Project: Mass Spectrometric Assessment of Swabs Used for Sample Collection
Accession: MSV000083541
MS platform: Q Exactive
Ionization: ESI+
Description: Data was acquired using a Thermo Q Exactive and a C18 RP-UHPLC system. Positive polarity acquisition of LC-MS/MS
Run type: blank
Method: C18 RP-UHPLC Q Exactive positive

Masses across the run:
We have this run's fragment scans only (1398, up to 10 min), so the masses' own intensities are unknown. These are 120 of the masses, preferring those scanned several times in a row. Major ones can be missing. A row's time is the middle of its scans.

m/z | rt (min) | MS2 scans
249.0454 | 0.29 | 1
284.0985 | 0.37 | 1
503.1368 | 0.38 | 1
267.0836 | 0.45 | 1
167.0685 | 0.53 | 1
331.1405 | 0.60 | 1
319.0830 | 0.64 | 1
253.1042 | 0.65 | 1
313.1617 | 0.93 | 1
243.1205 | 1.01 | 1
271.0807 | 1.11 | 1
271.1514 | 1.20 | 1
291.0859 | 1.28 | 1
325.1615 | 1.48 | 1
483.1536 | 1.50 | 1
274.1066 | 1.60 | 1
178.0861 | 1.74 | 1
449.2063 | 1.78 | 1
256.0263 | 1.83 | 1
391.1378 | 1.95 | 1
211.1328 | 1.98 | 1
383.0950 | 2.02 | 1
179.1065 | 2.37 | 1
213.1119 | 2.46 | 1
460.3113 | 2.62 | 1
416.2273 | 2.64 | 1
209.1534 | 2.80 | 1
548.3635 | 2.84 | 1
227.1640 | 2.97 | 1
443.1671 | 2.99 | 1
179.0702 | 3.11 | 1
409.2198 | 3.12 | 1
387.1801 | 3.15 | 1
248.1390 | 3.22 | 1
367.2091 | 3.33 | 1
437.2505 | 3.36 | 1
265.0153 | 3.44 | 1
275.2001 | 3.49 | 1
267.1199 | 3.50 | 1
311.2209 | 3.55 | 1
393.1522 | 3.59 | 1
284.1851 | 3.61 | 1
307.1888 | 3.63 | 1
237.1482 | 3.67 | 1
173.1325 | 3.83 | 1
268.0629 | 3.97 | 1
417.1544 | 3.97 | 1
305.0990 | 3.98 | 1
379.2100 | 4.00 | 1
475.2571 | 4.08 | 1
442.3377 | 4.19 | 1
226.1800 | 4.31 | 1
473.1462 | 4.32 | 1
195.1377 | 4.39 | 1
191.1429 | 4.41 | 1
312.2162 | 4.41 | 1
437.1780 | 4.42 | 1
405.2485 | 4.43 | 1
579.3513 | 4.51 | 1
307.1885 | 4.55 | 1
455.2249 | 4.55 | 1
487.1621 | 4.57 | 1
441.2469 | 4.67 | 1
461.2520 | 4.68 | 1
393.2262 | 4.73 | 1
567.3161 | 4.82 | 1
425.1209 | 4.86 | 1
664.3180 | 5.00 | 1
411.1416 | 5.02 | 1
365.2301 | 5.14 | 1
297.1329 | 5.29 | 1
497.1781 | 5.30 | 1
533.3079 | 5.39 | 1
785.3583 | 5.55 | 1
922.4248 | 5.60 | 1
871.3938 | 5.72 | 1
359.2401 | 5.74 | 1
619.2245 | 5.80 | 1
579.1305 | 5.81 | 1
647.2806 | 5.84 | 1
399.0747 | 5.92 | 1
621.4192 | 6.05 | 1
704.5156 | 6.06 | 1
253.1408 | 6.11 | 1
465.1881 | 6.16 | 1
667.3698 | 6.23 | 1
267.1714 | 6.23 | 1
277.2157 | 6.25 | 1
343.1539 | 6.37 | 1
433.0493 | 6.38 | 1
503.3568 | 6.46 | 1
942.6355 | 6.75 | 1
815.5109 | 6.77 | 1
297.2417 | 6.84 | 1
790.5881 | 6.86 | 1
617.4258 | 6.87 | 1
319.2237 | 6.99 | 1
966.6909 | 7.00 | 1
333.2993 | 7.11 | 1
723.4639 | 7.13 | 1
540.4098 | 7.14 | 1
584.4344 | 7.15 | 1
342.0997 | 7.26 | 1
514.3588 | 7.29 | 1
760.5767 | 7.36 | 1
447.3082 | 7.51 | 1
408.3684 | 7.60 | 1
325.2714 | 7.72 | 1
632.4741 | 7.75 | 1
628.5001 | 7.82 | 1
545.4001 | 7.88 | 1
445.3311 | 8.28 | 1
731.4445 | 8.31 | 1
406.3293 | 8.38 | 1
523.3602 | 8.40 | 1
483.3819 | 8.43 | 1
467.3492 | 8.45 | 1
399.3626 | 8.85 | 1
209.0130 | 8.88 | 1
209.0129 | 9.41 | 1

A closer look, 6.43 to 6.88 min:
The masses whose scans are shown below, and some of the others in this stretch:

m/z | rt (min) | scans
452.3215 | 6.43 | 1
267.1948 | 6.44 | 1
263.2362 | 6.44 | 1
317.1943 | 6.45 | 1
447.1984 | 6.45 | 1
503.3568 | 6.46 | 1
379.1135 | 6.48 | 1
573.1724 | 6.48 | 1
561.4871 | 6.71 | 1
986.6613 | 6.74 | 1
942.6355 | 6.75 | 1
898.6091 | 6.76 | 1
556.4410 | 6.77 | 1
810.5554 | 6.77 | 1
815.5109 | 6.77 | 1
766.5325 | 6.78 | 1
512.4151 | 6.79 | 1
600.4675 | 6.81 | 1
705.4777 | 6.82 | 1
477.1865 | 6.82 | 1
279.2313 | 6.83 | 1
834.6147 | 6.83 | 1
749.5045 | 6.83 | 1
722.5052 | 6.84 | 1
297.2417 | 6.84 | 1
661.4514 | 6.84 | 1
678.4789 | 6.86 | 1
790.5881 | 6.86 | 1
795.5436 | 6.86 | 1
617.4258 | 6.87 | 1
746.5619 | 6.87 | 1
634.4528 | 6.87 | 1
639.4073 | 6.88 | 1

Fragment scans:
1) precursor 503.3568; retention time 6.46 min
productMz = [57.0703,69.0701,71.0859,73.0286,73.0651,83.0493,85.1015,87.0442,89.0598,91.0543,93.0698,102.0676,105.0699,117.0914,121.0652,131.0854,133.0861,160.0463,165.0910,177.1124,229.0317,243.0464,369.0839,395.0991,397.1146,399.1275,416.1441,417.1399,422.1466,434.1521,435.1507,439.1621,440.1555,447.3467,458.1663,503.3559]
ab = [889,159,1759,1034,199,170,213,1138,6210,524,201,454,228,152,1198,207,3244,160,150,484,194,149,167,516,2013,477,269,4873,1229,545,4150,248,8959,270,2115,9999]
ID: Best ion formula, uncertain: C25H52NaO8+. This ion alone may not settle the call.

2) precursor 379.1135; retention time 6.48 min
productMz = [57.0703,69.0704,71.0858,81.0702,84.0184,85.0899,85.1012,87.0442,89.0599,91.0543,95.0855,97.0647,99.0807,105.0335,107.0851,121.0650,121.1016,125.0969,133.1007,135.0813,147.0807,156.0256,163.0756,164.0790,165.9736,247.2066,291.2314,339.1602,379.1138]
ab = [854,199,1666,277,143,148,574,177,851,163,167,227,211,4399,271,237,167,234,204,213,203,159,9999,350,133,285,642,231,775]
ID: Ion C20H20NaO6+, likely [M+Na]+ of C20H20O6; structure open. Class: Benzene and substituted derivatives.
Assigned peaks:
  379.1138: precursor
  163.0756: C10H11O2+
  105.0335: C7H5O+
  89.0599: C4H9O2+
  85.1012: C6H13+
  71.0858: C5H11+
  57.0703: C4H9+
Possible structures for C20H20O6 [M+Na]+ (probability):
  CC(COC(=O)C(C)OC(=O)c1ccccc1)OC(=O)c1ccccc1 (in silico), p=6%
  CC(COC(=O)c1ccccc1)OC(=O)C(C)OC(=O)c1ccccc1 (in silico), p=4%
  something else, p=90%

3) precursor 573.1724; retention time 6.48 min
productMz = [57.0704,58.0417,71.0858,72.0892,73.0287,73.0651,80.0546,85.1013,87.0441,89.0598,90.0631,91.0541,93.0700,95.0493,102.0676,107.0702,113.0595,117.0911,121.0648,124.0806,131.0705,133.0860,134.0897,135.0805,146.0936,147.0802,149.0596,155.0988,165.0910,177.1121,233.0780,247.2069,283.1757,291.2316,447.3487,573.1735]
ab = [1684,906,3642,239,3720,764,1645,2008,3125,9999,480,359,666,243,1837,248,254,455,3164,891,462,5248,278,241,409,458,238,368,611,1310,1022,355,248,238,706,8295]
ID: Ion C30H30NaO10+, likely [M+Na]+ of C30H30O10; structure open. This ion alone may not settle the call.
Assigned peaks:
  573.1735: precursor
  233.0780: C11H14NaO4+
  177.1121: C8H17O4+
  165.0910: C10H13O2+
  147.0802: C10H11O+
  133.0860: C6H13O3+
  131.0705: C6H11O3+
  121.0648: C8H9O+
  117.0911: C6H13O2+
  93.0700: C7H9+
  89.0598: C4H9O2+
  87.0441: C4H7O2+
  85.1013: C6H13+
  73.0651: C4H9O+
  73.0287: C3H5O2+
  71.0858: C5H11+
  57.0704: C4H9+

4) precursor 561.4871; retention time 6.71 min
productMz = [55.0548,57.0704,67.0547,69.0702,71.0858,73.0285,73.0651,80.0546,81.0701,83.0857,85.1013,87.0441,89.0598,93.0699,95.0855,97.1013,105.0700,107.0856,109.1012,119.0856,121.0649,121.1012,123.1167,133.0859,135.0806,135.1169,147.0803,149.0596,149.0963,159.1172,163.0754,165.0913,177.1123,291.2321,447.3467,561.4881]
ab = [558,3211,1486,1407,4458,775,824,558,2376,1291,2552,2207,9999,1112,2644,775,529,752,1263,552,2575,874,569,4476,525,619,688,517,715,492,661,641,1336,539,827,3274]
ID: Best ion formula, uncertain: C36H65O4+.
Assigned peaks:
  561.4881: precursor
  447.3467: C28H47O4+
  291.2321: C19H31O2+
  165.0913: C10H13O2+
  163.0754: C10H11O2+
  159.1172: C12H15+
  149.0963: C10H13O+
  149.0596: C9H9O2+
  147.0803: C10H11O+
  135.1169: C10H15+
  135.0806: C9H11O+
  123.1167: C9H15+
  121.1012: C9H13+
  121.0649: C8H9O+
  119.0856: C9H11+
  109.1012: C8H13+
  107.0856: C8H11+
  105.0700: C8H9+
  97.1013: C7H13+
  95.0855: C7H11+
  93.0699: C7H9+
  87.0441: C4H7O2+
  85.1013: C6H13+
  83.0857: C6H11+
  81.0701: C6H9+
  73.0651: C4H9O+
  73.0285: C3H5O2+
  71.0858: C5H11+
  69.0702: C5H9+
  67.0547: C5H7+
  57.0704: C4H9+
  55.0548: C4H7+

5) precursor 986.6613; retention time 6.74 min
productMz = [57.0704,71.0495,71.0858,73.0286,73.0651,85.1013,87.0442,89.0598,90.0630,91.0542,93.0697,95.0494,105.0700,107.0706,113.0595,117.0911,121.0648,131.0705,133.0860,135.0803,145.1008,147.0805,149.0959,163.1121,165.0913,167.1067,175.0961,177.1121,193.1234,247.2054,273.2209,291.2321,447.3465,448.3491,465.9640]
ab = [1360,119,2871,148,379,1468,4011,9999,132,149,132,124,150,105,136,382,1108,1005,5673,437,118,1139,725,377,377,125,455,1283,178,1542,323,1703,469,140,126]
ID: [M+NH4]+ of C49H92O18; a weak lead is CCCCCCCCCc1ccc(OCCOCCOCCOCCOCCOCCOCCOCCOCCOCCOCCOCCOCCOCCOCCOCCOCCO)cc1 or something close to it. Class: Phenol ethers.
Assigned peaks:
  447.3465: C28H47O4+
  291.2321: C19H31O2+
  247.2054: C17H27O+
  177.1121: C8H17O4+
  175.0961: C8H15O4+
  149.0959: C10H13O+
  147.0805: C10H11O+
  135.0803: C9H11O+
  133.0860: C6H13O3+
  131.0705: C6H11O3+
  121.0648: C8H9O+
  89.0598: C4H9O2+
  87.0442: C4H7O2+
  85.1013: C6H13+
  71.0858: C5H11+
  57.0704: C4H9+
Possible structures for C49H92O18 [M+NH4]+ (probability):
  CCCCCCCCCc1ccc(OCCOCCOCCOCCOCCOCCOCCOCCOCCOCCOCCOCCOCCOCCOCCOCCOCCO)cc1, p=37%
  CCCCCCC(C)(C)c1ccc(OCCOCCOCCOCCOCCOCCOCCOCCOCCOCCOCCOCCOCCOCCOCCOCCOCCO)cc1, p=8%
  CCCCCC(C)(CC)c1ccc(OCCOCCOCCOCCOCCOCCOCCOCCOCCOCCOCCOCCOCCOCCOCCOCCOCCO)cc1, p=7%
  something else, p=48%

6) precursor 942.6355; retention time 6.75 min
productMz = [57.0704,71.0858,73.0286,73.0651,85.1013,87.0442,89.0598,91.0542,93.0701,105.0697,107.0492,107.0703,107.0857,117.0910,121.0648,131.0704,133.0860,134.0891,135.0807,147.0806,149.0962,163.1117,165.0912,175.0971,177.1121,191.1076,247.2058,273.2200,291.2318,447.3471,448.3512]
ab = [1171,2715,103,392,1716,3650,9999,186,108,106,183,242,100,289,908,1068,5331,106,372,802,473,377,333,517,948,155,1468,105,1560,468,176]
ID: [M+NH4]+ of C47H88O17; a weak lead is CCCCCCCCCc1ccc(OCCOCCOCCOCCOCCOCCOCCOCCOCCOCCOCCOCCOCCOCCOCCOCCO)cc1 or something close to it.
Assigned peaks:
  447.3471: C28H47O4+
  291.2318: C19H31O2+
  247.2058: C17H27O+
  177.1121: C8H17O4+
  175.0971: C8H15O4+
  149.0962: C10H13O+
  147.0806: C10H11O+
  133.0860: C6H13O3+
  131.0704: C6H11O3+
  121.0648: C8H9O+
  89.0598: C4H9O2+
  87.0442: C4H7O2+
  85.1013: C6H13+
  71.0858: C5H11+
  57.0704: C4H9+
Possible structures for C47H88O17 [M+NH4]+ (probability):
  CCCCCCCCCc1ccc(OCCOCCOCCOCCOCCOCCOCCOCCOCCOCCOCCOCCOCCOCCOCCOCCO)cc1, p=37%
  CCCCCCC(C)(C)c1ccc(OCCOCCOCCOCCOCCOCCOCCOCCOCCOCCOCCOCCOCCOCCOCCOCCO)cc1, p=7%
  CCCCCC(C)(CC)c1ccc(OCCOCCOCCOCCOCCOCCOCCOCCOCCOCCOCCOCCOCCOCCOCCOCCO)cc1, p=6%
  CCCC(C)(CC(C)C)c1ccc(OCCOCCOCCOCCOCCOCCOCCOCCOCCOCCOCCOCCOCCOCCOCCOCCO)cc1, p=6%
  something else, p=44%

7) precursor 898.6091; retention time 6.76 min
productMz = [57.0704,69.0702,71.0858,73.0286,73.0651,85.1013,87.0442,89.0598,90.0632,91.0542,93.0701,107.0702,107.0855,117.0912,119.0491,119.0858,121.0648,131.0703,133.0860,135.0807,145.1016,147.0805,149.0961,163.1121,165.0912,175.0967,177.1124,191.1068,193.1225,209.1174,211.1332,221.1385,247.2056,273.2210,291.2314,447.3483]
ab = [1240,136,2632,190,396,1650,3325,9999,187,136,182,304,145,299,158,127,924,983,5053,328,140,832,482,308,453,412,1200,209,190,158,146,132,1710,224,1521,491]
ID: [M+NH4]+ of C45H84O16; a weak lead is CCCCCCCCCc1ccc(OCCOCCOCCOCCOCCOCCOCCOCCOCCOCCOCCOCCOCCOCCOCCO)cc1 or something close to it.
Assigned peaks:
  447.3483: C28H47O4+
  291.2314: C19H31O2+
  247.2056: C17H27O+
  177.1124: C8H17O4+
  175.0967: C8H15O4+
  165.0912: C10H13O2+
  149.0961: C10H13O+
  147.0805: C10H11O+
  133.0860: C6H13O3+
  131.0703: C6H11O3+
  121.0648: C8H9O+
  89.0598: C4H9O2+
  87.0442: C4H7O2+
  85.1013: C6H13+
  71.0858: C5H11+
  57.0704: C4H9+
Possible structures for C45H84O16 [M+NH4]+ (probability):
  CCCCCCCCCc1ccc(OCCOCCOCCOCCOCCOCCOCCOCCOCCOCCOCCOCCOCCOCCOCCO)cc1, p=39%
  CCC(C)CCC(CC)c1ccc(OCCOCCOCCOCCOCCOCCOCCOCCOCCOCCOCCOCCOCCOCCOCCO)cc1, p=4%
  something else, p=57%

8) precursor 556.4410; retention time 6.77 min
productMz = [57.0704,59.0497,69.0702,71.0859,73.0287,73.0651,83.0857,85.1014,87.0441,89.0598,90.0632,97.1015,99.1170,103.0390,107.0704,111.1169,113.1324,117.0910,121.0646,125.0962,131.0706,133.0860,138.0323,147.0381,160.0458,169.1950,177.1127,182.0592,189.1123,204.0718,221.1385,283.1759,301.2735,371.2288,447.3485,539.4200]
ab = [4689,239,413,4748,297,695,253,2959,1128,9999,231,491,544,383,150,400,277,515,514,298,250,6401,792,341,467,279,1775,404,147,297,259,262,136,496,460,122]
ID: Likely Octaethylene glycol monododecyl ether, CCCCCCCCCCCCOCCOCCOCCOCCOCCOCCOCCOCCO or a close isomer (C28H58O9, [M+NH4]+). Class: Organooxygen compounds.
Assigned peaks:
  371.2288: C16H35O9+
  177.1127: C8H17O4+
  133.0860: C6H13O3+
  121.0646: C8H9O+
  117.0910: C6H13O2+
  111.1169: C8H15+
  99.1170: C7H15+
  97.1015: C7H13+
  89.0598: C4H9O2+
  87.0441: C4H7O2+
  85.1014: C6H13+
  73.0651: C4H9O+
  71.0859: C5H11+
  69.0702: C5H9+
  57.0704: C4H9+

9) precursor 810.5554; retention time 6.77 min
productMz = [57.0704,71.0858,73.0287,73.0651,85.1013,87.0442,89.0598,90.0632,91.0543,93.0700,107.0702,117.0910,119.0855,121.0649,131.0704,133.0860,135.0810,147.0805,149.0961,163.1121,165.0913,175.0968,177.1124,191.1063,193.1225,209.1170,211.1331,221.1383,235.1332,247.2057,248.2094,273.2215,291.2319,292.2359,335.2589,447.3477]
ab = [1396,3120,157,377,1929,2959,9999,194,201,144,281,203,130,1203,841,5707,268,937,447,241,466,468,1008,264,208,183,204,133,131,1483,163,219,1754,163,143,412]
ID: [M+NH4]+ of C41H76O14; a weak lead is CCCCCCCCCc1ccc(OCCOCCOCCOCCOCCOCCOCCOCCOCCOCCOCCOCCOCCO)cc1 or something close to it.
Assigned peaks:
  291.2319: C19H31O2+
  247.2057: C17H27O+
  177.1124: C8H17O4+
  175.0968: C8H15O4+
  165.0913: C10H13O2+
  149.0961: C10H13O+
  147.0805: C10H11O+
  133.0860: C6H13O3+
  131.0704: C6H11O3+
  121.0649: C8H9O+
  89.0598: C4H9O2+
  87.0442: C4H7O2+
  85.1013: C6H13+
  71.0858: C5H11+
  57.0704: C4H9+
Possible structures for C41H76O14 [M+NH4]+ (probability):
  CCCCCCCCCc1ccc(OCCOCCOCCOCCOCCOCCOCCOCCOCCOCCOCCOCCOCCO)cc1, p=23%
  CCCCCCC(C)(C)c1ccc(OCCOCCOCCOCCOCCOCCOCCOCCOCCOCCOCCOCCOCCO)cc1, p=5%
  CCC(C)CCC(CC)c1ccc(OCCOCCOCCOCCOCCOCCOCCOCCOCCOCCOCCOCCOCCO)cc1, p=5%
  CCCCCC(C)(CC)c1ccc(OCCOCCOCCOCCOCCOCCOCCOCCOCCOCCOCCOCCOCCO)cc1, p=3%
  something else, p=64%

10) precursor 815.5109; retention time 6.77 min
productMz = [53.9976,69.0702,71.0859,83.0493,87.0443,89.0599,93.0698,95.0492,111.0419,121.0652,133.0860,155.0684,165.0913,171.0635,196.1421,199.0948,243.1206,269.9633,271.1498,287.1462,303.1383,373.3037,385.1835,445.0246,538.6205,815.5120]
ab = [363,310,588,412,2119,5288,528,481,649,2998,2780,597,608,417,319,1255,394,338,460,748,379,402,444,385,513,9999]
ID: Appears at about the same time as scan 9, and the two masses fit one molecule, C41H76O14, as [M+NH4]+ there and [M+Na]+ here. [M+Na]+ of C41H76O14; a weak lead is CCCCCCCCCc1ccc(OCCOCCOCCOCCOCCOCCOCCOCCOCCOCCOCCOCCOCCO)cc1 or something close to it.
Assigned peaks:
  815.5120: precursor
  385.1835: C17H30NaO8+
  303.1383: C21H19O2+
  287.1462: C12H24NaO6+
  243.1206: C10H20NaO5+
  199.0948: C8H16NaO4+
  171.0635: C6H12NaO4+
  165.0913: C10H13O2+
  155.0684: C6H12NaO3+
  133.0860: C6H13O3+
  121.0652: C8H9O+
  111.0419: C4H8NaO2+
  95.0492: C6H7O+
  93.0698: C7H9+
  89.0599: C4H9O2+
  87.0443: C4H7O2+
  83.0493: C5H7O+
  71.0859: C5H11+
  69.0702: C5H9+
Possible structures for C41H76O14 [M+Na]+ (probability):
  CCCCCCCCCc1ccc(OCCOCCOCCOCCOCCOCCOCCOCCOCCOCCOCCOCCOCCO)cc1, p=38%
  CCCCCCCCCOCCOCCOCCOCCOCCOCCOCCOCCOCCOCCOCCOCCOCCOc1ccccc1, p=7%
  CCCCCCC(C)(C)c1ccc(OCCOCCOCCOCCOCCOCCOCCOCCOCCOCCOCCOCCOCCO)cc1, p=3%
  something else, p=52%

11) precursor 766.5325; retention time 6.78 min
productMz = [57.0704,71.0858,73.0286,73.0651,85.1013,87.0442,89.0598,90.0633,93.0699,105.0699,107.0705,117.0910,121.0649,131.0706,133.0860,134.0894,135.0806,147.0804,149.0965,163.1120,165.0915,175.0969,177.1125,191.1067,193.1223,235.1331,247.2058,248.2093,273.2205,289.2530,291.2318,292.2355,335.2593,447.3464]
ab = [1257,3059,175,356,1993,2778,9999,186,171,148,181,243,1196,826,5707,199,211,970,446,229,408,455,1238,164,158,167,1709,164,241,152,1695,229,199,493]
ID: [M+NH4]+ of C39H72O13; a weak lead is CCCCCCCCCc1ccc(OCCOCCOCCOCCOCCOCCOCCOCCOCCOCCOCCOCCO)cc1 or something close to it. Class: Phenol ethers.
Assigned peaks:
  291.2318: C19H31O2+
  247.2058: C17H27O+
  177.1125: C8H17O4+
  175.0969: C8H15O4+
  165.0915: C10H13O2+
  149.0965: C10H13O+
  147.0804: C10H11O+
  133.0860: C6H13O3+
  131.0706: C6H11O3+
  121.0649: C8H9O+
  89.0598: C4H9O2+
  87.0442: C4H7O2+
  85.1013: C6H13+
  71.0858: C5H11+
  57.0704: C4H9+
Possible structures for C39H72O13 [M+NH4]+ (probability):
  CCCCCCCCCc1ccc(OCCOCCOCCOCCOCCOCCOCCOCCOCCOCCOCCOCCO)cc1, p=34%
  CCCCCCC(C)(C)c1ccc(OCCOCCOCCOCCOCCOCCOCCOCCOCCOCCOCCOCCO)cc1, p=10%
  CCC(C)CCC(CC)c1ccc(OCCOCCOCCOCCOCCOCCOCCOCCOCCOCCOCCOCCO)cc1, p=6%
  CCCCC(CCCC)c1ccc(OCCOCCOCCOCCOCCOCCOCCOCCOCCOCCOCCOCCO)cc1, p=3%
  something else, p=47%

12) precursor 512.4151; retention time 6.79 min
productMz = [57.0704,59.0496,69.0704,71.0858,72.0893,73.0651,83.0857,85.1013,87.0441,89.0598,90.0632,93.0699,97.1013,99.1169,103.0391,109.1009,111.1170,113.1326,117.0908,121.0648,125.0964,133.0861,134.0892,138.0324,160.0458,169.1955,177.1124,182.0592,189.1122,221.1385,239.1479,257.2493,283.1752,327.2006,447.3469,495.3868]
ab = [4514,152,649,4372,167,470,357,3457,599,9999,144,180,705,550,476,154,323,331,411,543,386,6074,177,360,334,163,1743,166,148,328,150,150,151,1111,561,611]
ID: [M+NH4]+ of C26H54O8; a weak lead is Dodecylheptaglycol, CCCCCCCCCCCCOCCOCCOCCOCCOCCOCCOCCO or something close to it. Class: Organooxygen compounds.
Assigned peaks:
  327.2006: C14H31O8+
  177.1124: C8H17O4+
  133.0861: C6H13O3+
  121.0648: C8H9O+
  117.0908: C6H13O2+
  103.0391: C4H7O3+
  99.1169: C7H15+
  97.1013: C7H13+
  89.0598: C4H9O2+
  87.0441: C4H7O2+
  85.1013: C6H13+
  73.0651: C4H9O+
  71.0858: C5H11+
  69.0704: C5H9+
  57.0704: C4H9+

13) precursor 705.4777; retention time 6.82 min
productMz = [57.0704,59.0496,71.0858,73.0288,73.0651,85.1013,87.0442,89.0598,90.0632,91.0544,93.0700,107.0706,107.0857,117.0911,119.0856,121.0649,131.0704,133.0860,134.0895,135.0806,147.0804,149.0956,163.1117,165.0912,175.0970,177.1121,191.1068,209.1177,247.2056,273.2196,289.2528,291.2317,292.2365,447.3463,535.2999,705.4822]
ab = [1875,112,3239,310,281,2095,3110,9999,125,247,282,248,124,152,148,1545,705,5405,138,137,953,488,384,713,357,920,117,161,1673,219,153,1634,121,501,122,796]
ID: [M+H]+ of C37H68O12; a weak lead is CCCCCCCCCc1ccc(OCCOCCOCCOCCOCCOCCOCCOCCOCCOCCOCCO)cc1 or something close to it. Class: Phenol ethers.
Assigned peaks:
  705.4822: precursor
  291.2317: C19H31O2+
  247.2056: C17H27O+
  177.1121: C8H17O4+
  165.0912: C10H13O2+
  149.0956: C10H13O+
  147.0804: C10H11O+
  133.0860: C6H13O3+
  131.0704: C6H11O3+
  121.0649: C8H9O+
  89.0598: C4H9O2+
  87.0442: C4H7O2+
  85.1013: C6H13+
  71.0858: C5H11+
  57.0704: C4H9+
Possible structures for C37H68O12 [M+H]+ (probability):
  CCCCCCCCCc1ccc(OCCOCCOCCOCCOCCOCCOCCOCCOCCOCCOCCO)cc1, p=30%
  something else, p=70%

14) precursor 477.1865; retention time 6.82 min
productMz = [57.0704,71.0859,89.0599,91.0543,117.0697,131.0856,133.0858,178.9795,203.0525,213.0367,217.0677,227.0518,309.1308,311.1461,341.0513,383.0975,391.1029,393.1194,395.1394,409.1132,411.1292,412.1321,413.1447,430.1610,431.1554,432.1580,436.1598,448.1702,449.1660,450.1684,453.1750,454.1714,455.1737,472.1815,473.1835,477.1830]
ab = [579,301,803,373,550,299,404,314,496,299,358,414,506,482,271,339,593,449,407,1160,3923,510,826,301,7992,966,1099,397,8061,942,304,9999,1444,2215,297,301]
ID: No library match. No confident formula. Fragments with one fitting formula: 117.0697 C9H9+, 89.0599 C4H9O2+, 57.0704 C4H9+.

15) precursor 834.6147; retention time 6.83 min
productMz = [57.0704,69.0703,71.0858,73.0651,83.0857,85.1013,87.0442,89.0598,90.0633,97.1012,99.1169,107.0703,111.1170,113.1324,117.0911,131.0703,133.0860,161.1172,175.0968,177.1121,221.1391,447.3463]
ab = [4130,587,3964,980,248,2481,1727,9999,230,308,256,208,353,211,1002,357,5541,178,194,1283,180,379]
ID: Ion C41H88NO15+, likely [M+NH4]+ of C41H84O15; structure open. Class: Organooxygen compounds.
Assigned peaks:
  177.1121: C8H17O4+
  133.0860: C6H13O3+
  117.0911: C6H13O2+
  89.0598: C4H9O2+
  87.0442: C4H7O2+
  85.1013: C6H13+
  73.0651: C4H9O+
  71.0858: C5H11+
  69.0703: C5H9+
  57.0704: C4H9+
Possible structures for C41H84O15 [M+NH4]+ (probability):
  CCCCCCCCCCCCCOCCOCCOCCOCCOCCOCCOCCOCCOCCOCCOCCOCCOCCOCCO, p=28%
  CC(C)CCCCCCCCCCOCCOCCOCCOCCOCCOCCOCCOCCOCCOCCOCCOCCOCCOCCO, p=6%
  something else, p=66%

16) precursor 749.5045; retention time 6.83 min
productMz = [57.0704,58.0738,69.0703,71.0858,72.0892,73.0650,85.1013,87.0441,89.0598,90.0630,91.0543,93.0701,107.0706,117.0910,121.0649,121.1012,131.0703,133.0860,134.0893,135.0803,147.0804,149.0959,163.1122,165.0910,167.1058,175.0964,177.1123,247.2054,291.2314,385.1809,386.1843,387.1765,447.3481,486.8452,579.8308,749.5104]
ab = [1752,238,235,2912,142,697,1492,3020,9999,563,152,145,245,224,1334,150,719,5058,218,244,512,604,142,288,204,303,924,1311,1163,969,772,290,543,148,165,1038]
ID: Appears at about the same time as scan 11, and the two masses fit one molecule, C39H72O13, as [M+NH4]+ there and [M+H]+ here. [M+H]+ of C39H72O13; a weak lead is CCCCCCCCCc1ccc(OCCOCCOCCOCCOCCOCCOCCOCCOCCOCCOCCOCCO)cc1 or something close to it.
Assigned peaks:
  749.5104: precursor
  385.1809: C26H25O3+
  291.2314: C19H31O2+
  247.2054: C17H27O+
  177.1123: C8H17O4+
  149.0959: C10H13O+
  147.0804: C10H11O+
  133.0860: C6H13O3+
  131.0703: C6H11O3+
  121.0649: C8H9O+
  89.0598: C4H9O2+
  87.0441: C4H7O2+
  85.1013: C6H13+
  73.0650: C4H9O+
  71.0858: C5H11+
  57.0704: C4H9+
Possible structures for C39H72O13 [M+H]+ (probability):
  CCCCCCCCCc1ccc(OCCOCCOCCOCCOCCOCCOCCOCCOCCOCCOCCOCCO)cc1, p=38%
  something else, p=62%

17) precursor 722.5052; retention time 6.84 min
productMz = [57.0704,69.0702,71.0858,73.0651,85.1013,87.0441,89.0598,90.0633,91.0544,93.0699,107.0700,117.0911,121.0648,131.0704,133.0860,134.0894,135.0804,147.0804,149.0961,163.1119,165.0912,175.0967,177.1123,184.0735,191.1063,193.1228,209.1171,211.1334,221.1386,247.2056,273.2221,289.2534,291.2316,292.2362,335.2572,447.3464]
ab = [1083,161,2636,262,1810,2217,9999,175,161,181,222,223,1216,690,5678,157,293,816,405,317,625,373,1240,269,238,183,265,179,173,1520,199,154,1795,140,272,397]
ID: Elutes with scan 13, and together they fit one molecule, C37H68O12, as [M+H]+ there and [M+NH4]+ here. [M+NH4]+ of C37H68O12; a weak lead is CCCCCCCCCc1ccc(OCCOCCOCCOCCOCCOCCOCCOCCOCCOCCOCCO)cc1 or something close to it. Class: Phenol ethers.
Assigned peaks:
  291.2316: C19H31O2+
  247.2056: C17H27O+
  177.1123: C8H17O4+
  165.0912: C10H13O2+
  149.0961: C10H13O+
  147.0804: C10H11O+
  133.0860: C6H13O3+
  131.0704: C6H11O3+
  121.0648: C8H9O+
  89.0598: C4H9O2+
  87.0441: C4H7O2+
  85.1013: C6H13+
  71.0858: C5H11+
  57.0704: C4H9+
Possible structures for C37H68O12 [M+NH4]+ (probability):
  CCCCCCCCCc1ccc(OCCOCCOCCOCCOCCOCCOCCOCCOCCOCCOCCO)cc1, p=37%
  CCCCCCC(C)(C)c1ccc(OCCOCCOCCOCCOCCOCCOCCOCCOCCOCCOCCO)cc1, p=11%
  CCC(C)CCC(CC)c1ccc(OCCOCCOCCOCCOCCOCCOCCOCCOCCOCCOCCO)cc1, p=6%
  something else, p=46%

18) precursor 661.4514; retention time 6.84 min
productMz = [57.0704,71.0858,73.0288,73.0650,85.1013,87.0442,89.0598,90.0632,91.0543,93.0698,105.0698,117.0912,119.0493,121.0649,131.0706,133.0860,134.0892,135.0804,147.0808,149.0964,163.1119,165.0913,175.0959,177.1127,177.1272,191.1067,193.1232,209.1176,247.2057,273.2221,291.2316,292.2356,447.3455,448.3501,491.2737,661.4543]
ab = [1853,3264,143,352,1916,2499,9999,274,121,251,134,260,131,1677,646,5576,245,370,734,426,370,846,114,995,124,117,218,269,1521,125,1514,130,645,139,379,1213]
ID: [M+H]+ of C35H64O11; a weak lead is CCCCCCCCCc1ccc(OCCOCCOCCOCCOCCOCCOCCOCCOCCOCCO)cc1 or something close to it. Class: Phenol ethers.
Assigned peaks:
  661.4543: precursor
  291.2316: C19H31O2+
  247.2057: C17H27O+
  177.1127: C8H17O4+
  165.0913: C10H13O2+
  149.0964: C10H13O+
  147.0808: C10H11O+
  133.0860: C6H13O3+
  131.0706: C6H11O3+
  121.0649: C8H9O+
  89.0598: C4H9O2+
  87.0442: C4H7O2+
  85.1013: C6H13+
  71.0858: C5H11+
  57.0704: C4H9+
Possible structures for C35H64O11 [M+H]+ (probability):
  CCCCCCCCCc1ccc(OCCOCCOCCOCCOCCOCCOCCOCCOCCOCCO)cc1, p=33%
  CC(C)CC(C)CC(C)c1ccc(OCCOCCOCCOCCOCCOCCOCCOCCOCCOCCO)cc1, p=8%
  CC(C)C(C)CC(C)(C)c1ccc(OCCOCCOCCOCCOCCOCCOCCOCCOCCOCCO)cc1, p=6%
  CCCCCCC(C)(C)c1ccc(OCCOCCOCCOCCOCCOCCOCCOCCOCCOCCO)cc1, p=4%
  CCCCCCCCCc1ccccc1OCCOCCOCCOCCOCCOCCOCCOCCOCCOCCO, p=3%
  something else, p=46%

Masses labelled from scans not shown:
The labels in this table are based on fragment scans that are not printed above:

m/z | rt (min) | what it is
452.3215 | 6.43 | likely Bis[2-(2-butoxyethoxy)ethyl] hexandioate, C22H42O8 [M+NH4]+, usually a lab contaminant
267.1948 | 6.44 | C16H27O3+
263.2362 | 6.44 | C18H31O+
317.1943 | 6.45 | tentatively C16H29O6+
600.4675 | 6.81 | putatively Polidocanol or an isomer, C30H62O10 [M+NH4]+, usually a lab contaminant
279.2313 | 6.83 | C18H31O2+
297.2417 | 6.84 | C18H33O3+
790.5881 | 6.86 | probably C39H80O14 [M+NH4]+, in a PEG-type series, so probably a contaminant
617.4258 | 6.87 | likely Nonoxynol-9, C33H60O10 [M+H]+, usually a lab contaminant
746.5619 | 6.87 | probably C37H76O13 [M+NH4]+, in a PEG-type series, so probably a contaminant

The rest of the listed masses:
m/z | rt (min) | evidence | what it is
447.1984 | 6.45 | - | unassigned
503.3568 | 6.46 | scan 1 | tentatively C25H52NaO8+
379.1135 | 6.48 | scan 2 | probably C20H20O6 [M+Na]+
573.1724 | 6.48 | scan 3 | probably C30H30O10 [M+Na]+
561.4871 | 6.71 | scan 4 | tentatively C36H65O4+
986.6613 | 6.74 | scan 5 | tentatively CCCCCCCCCc1ccc(OCCOCCOCCOCCOCCOCCOCCOCCOCCOCCOCCOCCOCCOCCOCCOCCOCCO)cc1 or an isomer, C49H92O18 [M+NH4]+, usually a lab contaminant
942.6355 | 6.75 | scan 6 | tentatively CCCCCCCCCc1ccc(OCCOCCOCCOCCOCCOCCOCCOCCOCCOCCOCCOCCOCCOCCOCCOCCO)cc1 or an isomer, C47H88O17 [M+NH4]+, usually a lab contaminant
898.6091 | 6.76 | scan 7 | tentatively CCCCCCCCCc1ccc(OCCOCCOCCOCCOCCOCCOCCOCCOCCOCCOCCOCCOCCOCCOCCO)cc1 or an isomer, C45H84O16 [M+NH4]+, usually a lab contaminant
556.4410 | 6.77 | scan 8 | likely Octaethylene glycol monododecyl ether or an isomer, C28H58O9 [M+NH4]+, usually a lab contaminant
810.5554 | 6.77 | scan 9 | tentatively CCCCCCCCCc1ccc(OCCOCCOCCOCCOCCOCCOCCOCCOCCOCCOCCOCCOCCO)cc1 or an isomer, C41H76O14 [M+NH4]+, usually a lab contaminant
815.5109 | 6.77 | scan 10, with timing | probably [M+Na]+ of the molecule that gives 810.5554 (C41H76O14), usually a lab contaminant
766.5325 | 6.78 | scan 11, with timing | probably [M+NH4]+ of the molecule that gives 749.5045 (C39H72O13), usually a lab contaminant
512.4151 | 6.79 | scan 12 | tentatively Dodecylheptaglycol or an isomer, C26H54O8 [M+NH4]+, usually a lab contaminant
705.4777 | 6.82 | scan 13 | tentatively CCCCCCCCCc1ccc(OCCOCCOCCOCCOCCOCCOCCOCCOCCOCCOCCO)cc1 or an isomer, C37H68O12 [M+H]+, usually a lab contaminant
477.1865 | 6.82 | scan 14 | unassigned
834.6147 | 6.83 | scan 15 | probably C41H84O15 [M+NH4]+, in a PEG-type series, so probably a contaminant
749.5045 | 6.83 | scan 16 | tentatively CCCCCCCCCc1ccc(OCCOCCOCCOCCOCCOCCOCCOCCOCCOCCOCCOCCO)cc1 or an isomer, C39H72O13 [M+H]+, usually a lab contaminant
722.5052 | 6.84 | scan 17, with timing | probably [M+NH4]+ of the molecule that gives 705.4777 (C37H68O12), usually a lab contaminant
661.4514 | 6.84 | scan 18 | tentatively CCCCCCCCCc1ccc(OCCOCCOCCOCCOCCOCCOCCOCCOCCOCCO)cc1 or an isomer, C35H64O11 [M+H]+, usually a lab contaminant
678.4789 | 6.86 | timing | probably [M+NH4]+ of the molecule that gives 661.4514 (C35H64O11), usually a lab contaminant
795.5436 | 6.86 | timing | probably [M+Na]+ of the molecule that gives 790.5881 (C39H80O14), in a PEG-type series, so probably a contaminant
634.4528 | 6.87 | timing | probably [M+NH4]+ of the molecule that gives 617.4258 (likely Nonoxynol-9), usually a lab contaminant
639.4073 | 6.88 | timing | probably [M+Na]+ of the molecule that gives 617.4258 (likely Nonoxynol-9), usually a lab contaminant

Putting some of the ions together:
- At 6.77 min, 2 masses probably come from one molecule, tentatively CCCCCCCCCc1ccc(OCCOCCOCCOCCOCCOCCOCCOCCOCCOCCOCCOCCOCCO)cc1 or an isomer (C41H76O14), usually a lab contaminant: 810.5554 [M+NH4]+ and 815.5109 [M+Na]+.
- At 6.82 min, 2 masses probably come from one molecule, tentatively CCCCCCCCCc1ccc(OCCOCCOCCOCCOCCOCCOCCOCCOCCOCCOCCO)cc1 or an isomer (C37H68O12), usually a lab contaminant: 705.4777 [M+H]+ and 722.5052 [M+NH4]+.
- At 6.83 min, 2 masses probably come from one molecule, tentatively CCCCCCCCCc1ccc(OCCOCCOCCOCCOCCOCCOCCOCCOCCOCCOCCOCCO)cc1 or an isomer (C39H72O13), usually a lab contaminant: 749.5045 [M+H]+ and 766.5325 [M+NH4]+.
- At 6.84 min, 2 masses probably come from one molecule, tentatively CCCCCCCCCc1ccc(OCCOCCOCCOCCOCCOCCOCCOCCOCCOCCO)cc1 or an isomer (C35H64O11), usually a lab contaminant: 661.4514 [M+H]+ and 678.4789 [M+NH4]+.
- At 6.86 min, 2 masses probably come from one molecule, C39H80O14, in a PEG-type series, so probably a contaminant: 790.5881 [M+NH4]+ and 795.5436 [M+Na]+.
- At 6.87 min, 3 masses probably come from one molecule, likely Nonoxynol-9 (C33H60O10), usually a lab contaminant: 617.4258 [M+H]+, 639.4073 [M+Na]+ and 634.4528 [M+NH4]+.